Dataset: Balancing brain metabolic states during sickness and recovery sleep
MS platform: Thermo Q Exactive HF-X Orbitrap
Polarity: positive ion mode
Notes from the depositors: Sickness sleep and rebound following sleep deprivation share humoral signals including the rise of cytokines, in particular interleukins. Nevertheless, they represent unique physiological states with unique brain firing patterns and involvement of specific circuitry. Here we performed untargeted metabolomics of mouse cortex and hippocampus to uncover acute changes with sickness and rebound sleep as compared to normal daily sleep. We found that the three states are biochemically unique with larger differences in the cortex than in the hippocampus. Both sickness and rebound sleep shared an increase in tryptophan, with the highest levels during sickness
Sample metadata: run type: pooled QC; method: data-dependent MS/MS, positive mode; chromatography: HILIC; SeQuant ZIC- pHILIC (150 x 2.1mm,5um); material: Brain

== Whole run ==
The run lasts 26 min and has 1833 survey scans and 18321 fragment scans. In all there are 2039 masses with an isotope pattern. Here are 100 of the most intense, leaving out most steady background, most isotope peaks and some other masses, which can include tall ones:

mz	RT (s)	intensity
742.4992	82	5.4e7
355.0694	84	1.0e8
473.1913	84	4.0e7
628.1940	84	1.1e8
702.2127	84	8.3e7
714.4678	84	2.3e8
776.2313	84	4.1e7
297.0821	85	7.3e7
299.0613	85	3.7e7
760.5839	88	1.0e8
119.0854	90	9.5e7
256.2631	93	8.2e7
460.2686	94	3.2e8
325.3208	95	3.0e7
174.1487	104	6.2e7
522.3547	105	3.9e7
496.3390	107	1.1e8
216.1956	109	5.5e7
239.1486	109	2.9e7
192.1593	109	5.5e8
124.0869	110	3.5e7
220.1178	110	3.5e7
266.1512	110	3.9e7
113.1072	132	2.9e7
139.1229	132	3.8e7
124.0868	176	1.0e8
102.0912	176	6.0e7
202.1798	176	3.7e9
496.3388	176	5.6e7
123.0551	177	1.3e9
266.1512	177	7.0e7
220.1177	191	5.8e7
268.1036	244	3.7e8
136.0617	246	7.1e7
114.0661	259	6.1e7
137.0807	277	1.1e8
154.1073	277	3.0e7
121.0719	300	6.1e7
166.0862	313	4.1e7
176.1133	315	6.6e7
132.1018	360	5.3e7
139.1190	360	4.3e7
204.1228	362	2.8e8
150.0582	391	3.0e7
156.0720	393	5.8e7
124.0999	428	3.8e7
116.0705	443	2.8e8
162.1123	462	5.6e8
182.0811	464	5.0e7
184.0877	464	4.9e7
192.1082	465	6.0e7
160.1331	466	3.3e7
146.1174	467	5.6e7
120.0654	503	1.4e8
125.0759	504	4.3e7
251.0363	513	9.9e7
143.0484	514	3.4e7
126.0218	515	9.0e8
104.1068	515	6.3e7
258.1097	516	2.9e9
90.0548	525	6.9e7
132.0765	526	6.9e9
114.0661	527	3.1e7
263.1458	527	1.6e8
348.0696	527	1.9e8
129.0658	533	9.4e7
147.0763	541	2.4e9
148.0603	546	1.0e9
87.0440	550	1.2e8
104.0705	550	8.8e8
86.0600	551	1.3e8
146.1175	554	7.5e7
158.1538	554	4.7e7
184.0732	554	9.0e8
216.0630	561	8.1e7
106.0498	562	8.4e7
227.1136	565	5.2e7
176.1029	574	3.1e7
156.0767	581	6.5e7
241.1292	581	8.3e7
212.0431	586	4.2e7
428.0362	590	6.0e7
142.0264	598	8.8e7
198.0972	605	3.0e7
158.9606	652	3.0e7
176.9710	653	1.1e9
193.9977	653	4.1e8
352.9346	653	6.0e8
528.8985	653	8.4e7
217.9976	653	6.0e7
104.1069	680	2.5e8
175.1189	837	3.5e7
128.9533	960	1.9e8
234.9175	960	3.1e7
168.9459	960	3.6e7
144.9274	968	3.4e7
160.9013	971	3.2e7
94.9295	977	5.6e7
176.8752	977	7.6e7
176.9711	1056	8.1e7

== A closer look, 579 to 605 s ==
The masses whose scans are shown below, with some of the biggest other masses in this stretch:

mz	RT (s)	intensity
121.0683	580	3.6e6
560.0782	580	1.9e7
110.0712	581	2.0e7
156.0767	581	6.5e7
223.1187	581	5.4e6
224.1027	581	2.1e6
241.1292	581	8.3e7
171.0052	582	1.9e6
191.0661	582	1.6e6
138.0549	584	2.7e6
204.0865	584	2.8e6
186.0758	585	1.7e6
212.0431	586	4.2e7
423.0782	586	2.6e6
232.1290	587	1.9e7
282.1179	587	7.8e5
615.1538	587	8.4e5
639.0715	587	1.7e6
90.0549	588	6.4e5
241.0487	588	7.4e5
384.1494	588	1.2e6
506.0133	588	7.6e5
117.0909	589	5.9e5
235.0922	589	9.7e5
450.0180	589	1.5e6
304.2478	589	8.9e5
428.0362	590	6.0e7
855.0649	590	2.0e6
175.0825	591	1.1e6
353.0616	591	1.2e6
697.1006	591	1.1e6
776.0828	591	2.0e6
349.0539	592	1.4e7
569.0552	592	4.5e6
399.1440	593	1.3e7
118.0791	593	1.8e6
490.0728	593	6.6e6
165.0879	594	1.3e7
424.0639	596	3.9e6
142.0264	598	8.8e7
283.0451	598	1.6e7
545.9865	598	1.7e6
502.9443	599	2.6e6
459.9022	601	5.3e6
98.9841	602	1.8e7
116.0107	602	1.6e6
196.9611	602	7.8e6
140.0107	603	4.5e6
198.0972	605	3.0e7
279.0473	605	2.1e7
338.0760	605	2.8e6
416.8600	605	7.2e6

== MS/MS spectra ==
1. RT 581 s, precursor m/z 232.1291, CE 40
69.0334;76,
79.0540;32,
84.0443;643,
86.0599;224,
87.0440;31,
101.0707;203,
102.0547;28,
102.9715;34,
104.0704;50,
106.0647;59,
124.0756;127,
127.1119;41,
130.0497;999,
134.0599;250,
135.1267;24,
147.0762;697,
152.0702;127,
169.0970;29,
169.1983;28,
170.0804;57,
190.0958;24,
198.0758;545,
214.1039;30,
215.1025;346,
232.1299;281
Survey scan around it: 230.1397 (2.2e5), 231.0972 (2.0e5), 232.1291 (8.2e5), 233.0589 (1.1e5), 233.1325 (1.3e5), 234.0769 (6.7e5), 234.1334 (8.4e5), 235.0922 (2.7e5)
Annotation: Likely formula C9H17N3O4 ([M+H]+, ion C9H18N3O4+).
Annotated peaks: 232.1299: precursor; 215.1025: C9H15N2O4+ (loss of NH3); 170.0804: C8H12NO3+ (loss of CH6N2O); 152.0702: C8H10NO2+; 147.0762: C5H11N2O3+ (loss of C4H7NO); 134.0599: C8H8NO+; 130.0497: C5H8NO3+ (loss of C4H10N2O); 127.1119: C8H15O+ (loss of CH3N3O3); 124.0756: C7H10NO+ (loss of C2H8N2O3); 106.0647: C7H8N+; 104.0704: C4H10NO2+ (loss of C5H8N2O2); 101.0707: C4H9N2O+ (loss of C5H9NO3); 86.0599: C4H8NO+ (loss of C5H10N2O3); 84.0443: C4H6NO+ (loss of C5H12N2O3); 69.0334: C4H5O+ (loss of C5H13N3O3)
Possible structures for C9H17N3O4 [M+H]+ (probability): 5-amino-2-(4-aminobutanoylamino)-5-oxopentanoic acid, NCCCC(=O)NC(CCC(N)=O)C(=O)O (in silico), p=22%; not listed, p=78%

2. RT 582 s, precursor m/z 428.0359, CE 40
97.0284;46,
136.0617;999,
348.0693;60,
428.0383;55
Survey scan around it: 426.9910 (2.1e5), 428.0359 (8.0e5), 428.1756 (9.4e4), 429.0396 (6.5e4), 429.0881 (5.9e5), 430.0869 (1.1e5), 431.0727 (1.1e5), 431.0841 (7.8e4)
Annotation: Ion formula C10H16N5O10P2+; adduct and structure open.
Annotated peaks: 428.0383: precursor; 348.0693: C10H15N5O7P+ (loss of HPO3); 136.0617: C5H6N5+; 97.0284: C5H5O2+

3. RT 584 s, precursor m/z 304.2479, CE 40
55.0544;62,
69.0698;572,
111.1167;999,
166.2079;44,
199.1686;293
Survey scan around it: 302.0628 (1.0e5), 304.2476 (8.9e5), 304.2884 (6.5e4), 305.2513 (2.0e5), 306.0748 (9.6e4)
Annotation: Ion formula C16H34NO4+; adduct and structure open.
Annotated peaks: 199.1686: C12H23O2+ (loss of C4H11NO2); 111.1167: C8H15+ (loss of C8H19NO4); 69.0698: C5H9+; 55.0544: C4H7+

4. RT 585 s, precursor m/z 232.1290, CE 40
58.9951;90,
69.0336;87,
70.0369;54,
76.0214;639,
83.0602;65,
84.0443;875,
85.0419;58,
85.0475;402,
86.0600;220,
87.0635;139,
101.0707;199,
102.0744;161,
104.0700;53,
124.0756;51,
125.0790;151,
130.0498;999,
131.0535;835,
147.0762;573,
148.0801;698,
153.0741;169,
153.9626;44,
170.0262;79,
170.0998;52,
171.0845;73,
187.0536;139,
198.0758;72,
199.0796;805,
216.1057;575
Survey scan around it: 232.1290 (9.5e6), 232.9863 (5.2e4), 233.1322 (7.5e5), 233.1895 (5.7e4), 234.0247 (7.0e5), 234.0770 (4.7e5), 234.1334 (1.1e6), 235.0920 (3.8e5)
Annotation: Tentative composition C9H18N3O4+. Some main peaks are unassigned, so the spectrum may be mixed.

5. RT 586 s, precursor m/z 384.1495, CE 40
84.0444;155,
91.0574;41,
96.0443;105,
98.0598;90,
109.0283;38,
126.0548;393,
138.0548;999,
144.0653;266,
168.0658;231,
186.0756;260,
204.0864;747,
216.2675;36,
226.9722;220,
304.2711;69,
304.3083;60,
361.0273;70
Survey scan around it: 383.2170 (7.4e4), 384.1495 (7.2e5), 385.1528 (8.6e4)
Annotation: [M+H]+ of C14H25NO11: Gal.beta.1-4GlcNAc, CC(=O)NC1C(O)OC(CO)C(OC2OC(CO)C(O)C(O)C2O)C1O, or an isomer much like it. Class: Organooxygen compounds.
Annotated peaks: 204.0864: C8H14NO5+ (loss of C6H12O6); 186.0756: C8H12NO4+ (loss of C6H14O7); 168.0658: C8H10NO3+; 144.0653: C6H10NO3+; 138.0548: C7H8NO2+; 126.0548: C6H8NO2+; 98.0598: C5H8NO+; 96.0443: C5H6NO+; 84.0444: C4H6NO+
Possible structures for C14H25NO11 [M+H]+ (probability): Gal.beta.1-4GlcNAc, CC(=O)NC1C(O)OC(CO)C(OC2OC(CO)C(O)C(O)C2O)C1O, p=27%; Glycan Lacto-N-biose, CC(=O)NC1C(O)OC(CO)C(O)C1OC1OC(CO)C(O)C(O)C1O, p=14%; beta-Galp-(1->6)-GlcNAcp, CC(=O)NC1C(O)OC(COC2OC(CO)C(O)C(O)C2O)C(O)C1O, p=7%; beta-GalpNAc-(1->2)-Galp, CC(=O)NC1C(OC2C(O)OC(CO)C(O)C2O)OC(CO)C(O)C1O, p=3%; not listed, p=49%

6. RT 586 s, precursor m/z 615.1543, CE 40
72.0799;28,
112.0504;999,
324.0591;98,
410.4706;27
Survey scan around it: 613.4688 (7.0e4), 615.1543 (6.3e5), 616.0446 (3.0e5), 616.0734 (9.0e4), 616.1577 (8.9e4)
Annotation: Ion formula C20H32N4O16P+; adduct and structure open.
Annotated peaks: 324.0591: C9H15N3O8P+; 112.0504: C4H6N3O+

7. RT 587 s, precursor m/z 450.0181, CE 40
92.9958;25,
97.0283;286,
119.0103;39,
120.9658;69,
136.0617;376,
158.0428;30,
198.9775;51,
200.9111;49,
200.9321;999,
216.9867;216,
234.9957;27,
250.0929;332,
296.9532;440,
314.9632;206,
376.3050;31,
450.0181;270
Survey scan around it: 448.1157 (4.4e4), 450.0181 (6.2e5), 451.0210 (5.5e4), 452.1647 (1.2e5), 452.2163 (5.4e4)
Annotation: Elutes with scan 2, and the two masses fit one molecule, C10H15N5O10P2, as [M+H]+ there and [M+Na]+ here. [M+Na]+, C10H15N5O10P2, Nc1ncnc2c1ncn2C1OC(COP(=O)(O)OP(=O)(O)O)C(O)C1O, Adenosine 5'-diphosphate [level 2].
Annotated peaks: 450.0181: precursor; 216.9867: C5H7NaO6P+; 136.0617: C5H6N5+ protonated adenine; 119.0103: C5H4NaO2+; 97.0283: C5H5O2+

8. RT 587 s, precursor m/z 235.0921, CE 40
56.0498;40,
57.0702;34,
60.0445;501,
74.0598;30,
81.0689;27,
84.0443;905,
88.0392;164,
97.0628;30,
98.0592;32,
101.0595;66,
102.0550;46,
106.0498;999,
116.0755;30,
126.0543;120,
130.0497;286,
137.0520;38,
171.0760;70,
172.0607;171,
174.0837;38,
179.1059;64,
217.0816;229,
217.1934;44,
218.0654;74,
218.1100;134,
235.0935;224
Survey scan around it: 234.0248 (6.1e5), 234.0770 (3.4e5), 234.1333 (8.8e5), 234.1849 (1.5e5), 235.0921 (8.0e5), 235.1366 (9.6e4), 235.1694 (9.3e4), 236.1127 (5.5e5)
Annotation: Tentatively H-glu-ser-oh, NC(CCC(=O)O)C(=O)NC(CO)C(=O)O or a related isomer (C8H14N2O6, [M+H]+).
Annotated peaks: 235.0935: precursor; 218.0654: C8H12NO6+ (loss of NH3); 217.0816: C8H13N2O5+ (loss of H2O); 172.0607: C7H10NO4+ (loss of CH5NO2); 171.0760: C7H11N2O3+ (loss of CH2O2 + H2O); 130.0497: C5H8NO3+ (loss of C3H7NO3); 126.0543: C6H8NO2+ (loss of C2H7NO4); 106.0498: C3H8NO3+ (loss of C5H7NO3); 102.0550: C4H8NO2+ (loss of C4H7NO4); 101.0595: C5H9O2+ (loss of C3H6N2O4); 88.0392: C3H6NO2+ (loss of C5H9NO4); 84.0443: C4H6NO+ (loss of C4H9NO5); 60.0445: C2H6NO+ (loss of C6H9NO5)

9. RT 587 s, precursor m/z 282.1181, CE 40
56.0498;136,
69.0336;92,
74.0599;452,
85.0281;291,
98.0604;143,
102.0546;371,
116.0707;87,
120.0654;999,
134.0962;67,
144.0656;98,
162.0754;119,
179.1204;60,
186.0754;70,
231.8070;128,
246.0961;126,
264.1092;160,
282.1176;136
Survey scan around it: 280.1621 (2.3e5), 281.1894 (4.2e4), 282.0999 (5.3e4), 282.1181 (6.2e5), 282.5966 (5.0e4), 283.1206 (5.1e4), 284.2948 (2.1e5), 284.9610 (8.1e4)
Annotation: Likely formula C10H19NO8 ([M+H]+, ion C10H20NO8+).
Annotated peaks: 282.1176: precursor; 246.0961: C10H16NO6+ (loss of 2 H2O); 186.0754: C8H12NO4+; 162.0754: C6H12NO4+ (loss of C4H8O4); 144.0656: C6H10NO3+ (loss of C4H10O5); 134.0962: C9H12N+; 120.0654: C4H10NO3+ (loss of C6H10O5); 116.0707: C5H10NO2+ (loss of C5H10O6); 102.0546: C4H8NO2+ (loss of C6H12O6); 98.0604: C5H8NO+ (loss of C5H12O7); 85.0281: C4H5O2+ (loss of C6H15NO6); 74.0599: C3H8NO+; 69.0336: C4H5O+; 56.0498: C3H6N+
Possible structures for C10H19NO8 [M+H]+ (probability): CC(O)C(NC1OC(CO)C(O)C(O)C1O)C(=O)O, p=17%; O-(alpha-mannosyl)-threonine, CC(OC1OC(CO)C(O)C(O)C1O)C(N)C(=O)O, p=10%; CC(O)C(NC1(CO)OC(CO)C(O)C1O)C(=O)O, p=5%; not listed, p=68%

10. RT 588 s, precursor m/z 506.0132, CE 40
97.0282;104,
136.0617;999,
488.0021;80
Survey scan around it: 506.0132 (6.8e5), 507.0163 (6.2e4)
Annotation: Tentative composition C11H18N5O12P2S+.
Annotated peaks: 488.0021: C11H16N5O11P2S+ (loss of H2O); 136.0617: C5H6N5+; 97.0282: C5H5O2+
Possible structures for C11H17N5O12P2S [M+H]+ (probability): Nc1ncnc2c1ncn2C1OC(COP(=O)(O)CS(=O)(=O)O)C(O)C1OP(=O)(O)O, p=5%; Nc1ncnc2c1ncn2C1OC(COP(=O)(O)CS(=O)(=O)O)C(OP(=O)(O)O)C1O, p=5%; not listed, p=90%

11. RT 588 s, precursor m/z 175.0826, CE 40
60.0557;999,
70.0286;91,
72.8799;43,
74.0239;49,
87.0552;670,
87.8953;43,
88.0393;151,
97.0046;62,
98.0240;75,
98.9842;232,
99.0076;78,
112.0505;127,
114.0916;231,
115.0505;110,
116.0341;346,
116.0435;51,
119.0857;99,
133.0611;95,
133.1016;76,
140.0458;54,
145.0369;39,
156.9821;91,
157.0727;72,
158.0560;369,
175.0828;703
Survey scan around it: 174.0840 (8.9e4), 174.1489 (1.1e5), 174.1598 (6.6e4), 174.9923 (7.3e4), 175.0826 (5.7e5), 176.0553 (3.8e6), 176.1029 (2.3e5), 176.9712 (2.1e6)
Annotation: Likely formula C5H10N4O3 ([M+H]+, ion C5H11N4O3+). Class: Carboxylic acids and derivatives.
Annotated peaks: 175.0828: precursor; 158.0560: C5H8N3O3+ (loss of NH3); 157.0727: C5H9N4O2+ (loss of H2O); 140.0458: C5H6N3O2+ (loss of H2O + NH3); 133.0611: C4H9N2O3+ (loss of CH2N2); 116.0341: C4H6NO3+ (loss of CH5N3); 115.0505: C4H7N2O2+ (loss of CH4N2O); 112.0505: C4H6N3O+ (loss of CH5NO2); 98.0240: C4H4NO2+ (loss of CH7N3O); 88.0393: C3H6NO2+ (loss of C2H5N3O); 87.0552: C3H7N2O+ (loss of C2H4N2O2); 74.0239: C2H4NO2+ (loss of C3H7N3O); 70.0286: C3H4NO+ (loss of C2H7N3O2)
Possible structures for C5H10N4O3 [M+H]+ (probability): N=C(N)NC(CC(N)=O)C(=O)O (in silico), p=14%; N=C(N)NC(=O)CC(N)C(=O)O (in silico), p=8%; not listed, p=78%

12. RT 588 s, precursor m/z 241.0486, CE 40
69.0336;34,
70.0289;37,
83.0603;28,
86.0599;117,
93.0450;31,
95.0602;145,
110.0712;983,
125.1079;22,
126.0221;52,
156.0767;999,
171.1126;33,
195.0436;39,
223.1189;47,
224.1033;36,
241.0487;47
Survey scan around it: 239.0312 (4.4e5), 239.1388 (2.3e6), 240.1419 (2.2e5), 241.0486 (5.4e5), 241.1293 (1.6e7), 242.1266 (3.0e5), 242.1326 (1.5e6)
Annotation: Tentative formulas, best first: C9H10ClN4O2+ 0.85. If right, neutral C9H9ClN4O2, [M+H]+. If C9H10ClN4O2+: assigned product ions: 110.0712 C5H8N3+, 95.0602 C5H7N2+, 86.0599 C4H8NO+. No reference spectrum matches. The spectrum may be mixed.

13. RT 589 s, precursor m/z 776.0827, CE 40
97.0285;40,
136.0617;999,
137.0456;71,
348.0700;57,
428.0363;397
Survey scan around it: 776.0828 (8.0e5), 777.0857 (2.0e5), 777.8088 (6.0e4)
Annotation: Small ions: 137.0456 C5H5N4O+, 136.0617 C5H6N5+. No formula scored well. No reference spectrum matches.

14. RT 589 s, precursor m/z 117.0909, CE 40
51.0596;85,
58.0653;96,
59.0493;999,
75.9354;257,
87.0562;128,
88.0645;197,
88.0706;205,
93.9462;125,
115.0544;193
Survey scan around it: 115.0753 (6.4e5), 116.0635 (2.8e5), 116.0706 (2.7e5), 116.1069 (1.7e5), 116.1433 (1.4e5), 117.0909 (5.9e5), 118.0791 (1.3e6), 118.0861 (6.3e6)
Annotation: Ion formula C6H13O2+; adduct and structure open.

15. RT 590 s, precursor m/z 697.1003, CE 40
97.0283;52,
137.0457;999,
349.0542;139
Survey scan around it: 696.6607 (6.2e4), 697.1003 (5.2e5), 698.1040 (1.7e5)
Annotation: Ion formula C20H27N8O16P2+; adduct and structure open.
Annotated peaks: 137.0457: C5H5N4O+; 97.0283: C5H5O2+

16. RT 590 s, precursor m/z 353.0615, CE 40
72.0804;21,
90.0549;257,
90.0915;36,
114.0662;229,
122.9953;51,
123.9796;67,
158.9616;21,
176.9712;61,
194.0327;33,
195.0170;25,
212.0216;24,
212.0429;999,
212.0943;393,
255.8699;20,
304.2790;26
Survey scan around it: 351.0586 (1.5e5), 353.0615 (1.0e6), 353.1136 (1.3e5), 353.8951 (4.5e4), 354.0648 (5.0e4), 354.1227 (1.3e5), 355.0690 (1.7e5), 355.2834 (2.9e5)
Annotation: Neutral losses: C2H8NO4P to 212.0429. Small ions: 114.0662 C4H8N3O+, 90.0549 C3H8NO2+. No formula scored well. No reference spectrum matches.

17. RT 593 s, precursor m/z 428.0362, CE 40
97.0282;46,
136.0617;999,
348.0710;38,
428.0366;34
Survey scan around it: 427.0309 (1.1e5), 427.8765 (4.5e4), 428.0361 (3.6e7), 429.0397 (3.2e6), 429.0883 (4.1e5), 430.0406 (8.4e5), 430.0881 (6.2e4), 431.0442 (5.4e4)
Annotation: Comes out with scan 7, and the two masses fit one molecule, C10H15N5O10P2, as [M+Na]+ there and [M+H]+ here. That would make the ion C10H16N5O10P2+.
Annotated peaks: 428.0366: precursor; 136.0617: C5H6N5+; 97.0282: C5H5O2+

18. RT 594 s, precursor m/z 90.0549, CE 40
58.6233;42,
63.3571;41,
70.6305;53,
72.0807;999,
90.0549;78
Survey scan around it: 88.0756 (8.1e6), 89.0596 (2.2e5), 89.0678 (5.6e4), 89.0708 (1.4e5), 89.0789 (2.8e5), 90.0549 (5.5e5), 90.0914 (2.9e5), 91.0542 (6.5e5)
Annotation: Ion formula C3H8NO2+; adduct and structure open. This scan alone may not settle the call. Some main peaks are unassigned, so the spectrum may be mixed.

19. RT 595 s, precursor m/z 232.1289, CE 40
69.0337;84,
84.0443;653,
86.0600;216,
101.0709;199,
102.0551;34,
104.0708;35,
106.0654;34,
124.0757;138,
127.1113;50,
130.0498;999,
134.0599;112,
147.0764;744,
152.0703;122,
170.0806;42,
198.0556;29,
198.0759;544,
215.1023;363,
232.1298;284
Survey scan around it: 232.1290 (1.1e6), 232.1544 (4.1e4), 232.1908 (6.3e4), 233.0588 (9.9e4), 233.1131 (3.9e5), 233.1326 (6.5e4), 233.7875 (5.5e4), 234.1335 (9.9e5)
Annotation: Likely formula C9H17N3O4 ([M+H]+, ion C9H18N3O4+).
Annotated peaks: 232.1298: precursor; 215.1023: C9H15N2O4+ (loss of NH3); 170.0806: C8H12NO3+ (loss of CH6N2O); 152.0703: C8H10NO2+; 147.0764: C5H11N2O3+ (loss of C4H7NO); 134.0599: C8H8NO+; 130.0498: C5H8NO3+ (loss of C4H10N2O); 127.1113: C8H15O+ (loss of CH3N3O3); 124.0757: C7H10NO+ (loss of C2H8N2O3); 101.0709: C4H9N2O+ (loss of C5H9NO3); 86.0600: C4H8NO+ (loss of C5H10N2O3); 84.0443: C4H6NO+ (loss of C5H12N2O3); 69.0337: C4H5O+ (loss of C5H13N3O3)
Possible structures for C9H17N3O4 [M+H]+ (probability): 5-amino-2-(4-aminobutanoylamino)-5-oxopentanoic acid, NCCCC(=O)NC(CCC(N)=O)C(=O)O (in silico), p=22%; not listed, p=78%

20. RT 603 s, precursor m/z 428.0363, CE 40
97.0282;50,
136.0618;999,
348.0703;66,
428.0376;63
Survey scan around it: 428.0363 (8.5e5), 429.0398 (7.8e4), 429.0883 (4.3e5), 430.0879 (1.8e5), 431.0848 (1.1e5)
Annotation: This mass peaks at the same time as that of scan 7, and together they fit one molecule, C10H15N5O10P2, as [M+Na]+ there and [M+H]+ here. [M+H]+ of C10H15N5O10P2; best candidate, uncertain: Adenosine 5'-diphosphate, Nc1ncnc2c1ncn2C1OC(COP(=O)(O)OP(=O)(O)O)C(O)C1O. Class: Purine nucleotides.
Annotated peaks: 428.0376: precursor; 348.0703: C10H15N5O7P+ (loss of HPO3); 136.0618: C5H6N5+; 97.0282: C5H5O2+
Possible structures for C10H15N5O10P2 [M+H]+ (probability): Adenosine 5'-diphosphate, Nc1ncnc2c1ncn2C1OC(COP(=O)(O)OP(=O)(O)O)C(O)C1O, p=52%; Adenosine 3',5'-diphosphate, Nc1ncnc2c1ncn2C1OC(COP(=O)(O)O)C(OP(=O)(O)O)C1O, p=5%; not listed, p=43%

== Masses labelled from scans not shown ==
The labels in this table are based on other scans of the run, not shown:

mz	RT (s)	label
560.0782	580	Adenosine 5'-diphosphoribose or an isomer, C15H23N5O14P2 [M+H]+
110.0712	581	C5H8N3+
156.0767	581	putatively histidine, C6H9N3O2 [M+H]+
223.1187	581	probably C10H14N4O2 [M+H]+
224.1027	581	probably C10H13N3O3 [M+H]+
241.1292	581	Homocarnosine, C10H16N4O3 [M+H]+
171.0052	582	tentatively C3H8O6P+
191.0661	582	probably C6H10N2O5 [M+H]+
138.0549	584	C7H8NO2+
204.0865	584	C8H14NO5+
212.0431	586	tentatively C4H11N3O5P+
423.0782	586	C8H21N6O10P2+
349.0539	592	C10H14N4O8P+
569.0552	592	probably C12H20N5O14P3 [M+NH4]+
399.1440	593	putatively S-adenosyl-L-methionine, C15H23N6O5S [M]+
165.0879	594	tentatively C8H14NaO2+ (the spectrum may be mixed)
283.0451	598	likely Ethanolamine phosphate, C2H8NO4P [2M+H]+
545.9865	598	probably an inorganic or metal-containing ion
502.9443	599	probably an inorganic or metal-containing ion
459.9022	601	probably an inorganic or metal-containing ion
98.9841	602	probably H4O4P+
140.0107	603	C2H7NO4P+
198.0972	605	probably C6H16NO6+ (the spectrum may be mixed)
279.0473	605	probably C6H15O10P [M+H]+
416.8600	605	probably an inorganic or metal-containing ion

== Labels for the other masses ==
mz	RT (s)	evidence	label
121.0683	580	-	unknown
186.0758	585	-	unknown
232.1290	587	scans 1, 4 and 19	probably C9H17N3O4 [M+H]+
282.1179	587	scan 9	probably C10H19NO8 [M+H]+
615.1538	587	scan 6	C20H32N4O16P+
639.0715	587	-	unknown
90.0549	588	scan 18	probably C3H8NO2+ (the spectrum may be mixed)
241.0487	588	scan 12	unknown
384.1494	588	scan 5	Gal.beta.1-4GlcNAc or an isomer, C14H25NO11 [M+H]+
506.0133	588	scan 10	tentatively C11H18N5O12P2S+
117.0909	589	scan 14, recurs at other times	probably C6H13O2+ (perhaps background, or a peak's tail)
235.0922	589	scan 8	tentatively H-glu-ser-oh or an isomer, C8H14N2O6 [M+H]+
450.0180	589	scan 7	putatively Adenosine 5'-diphosphate, C10H15N5O10P2 [M+Na]+
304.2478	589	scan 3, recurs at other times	C16H34NO4+ (perhaps background, or a peak's tail)
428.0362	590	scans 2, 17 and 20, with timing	probably [M+H]+ of the molecule that gives 450.0180 (putatively Adenosine 5'-diphosphate)
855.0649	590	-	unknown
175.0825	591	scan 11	probably C5H10N4O3 [M+H]+
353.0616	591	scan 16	unknown
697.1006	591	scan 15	C20H27N8O16P2+
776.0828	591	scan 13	unknown
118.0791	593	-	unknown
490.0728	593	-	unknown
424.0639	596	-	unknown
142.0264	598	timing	probably [M+H]+ of the molecule that gives 283.0451 (likely Ethanolamine phosphate)
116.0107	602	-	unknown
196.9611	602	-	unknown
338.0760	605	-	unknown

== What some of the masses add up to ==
- At 589 s, 2 masses probably come from one molecule, putatively Adenosine 5'-diphosphate (C10H15N5O10P2): 450.0180 [M+Na]+ and 428.0362 [M+H]+.
- At 598 s, 2 masses probably come from one molecule, likely Ethanolamine phosphate (C2H8NO4P): 283.0451 [2M+H]+ and 142.0264 [M+H]+.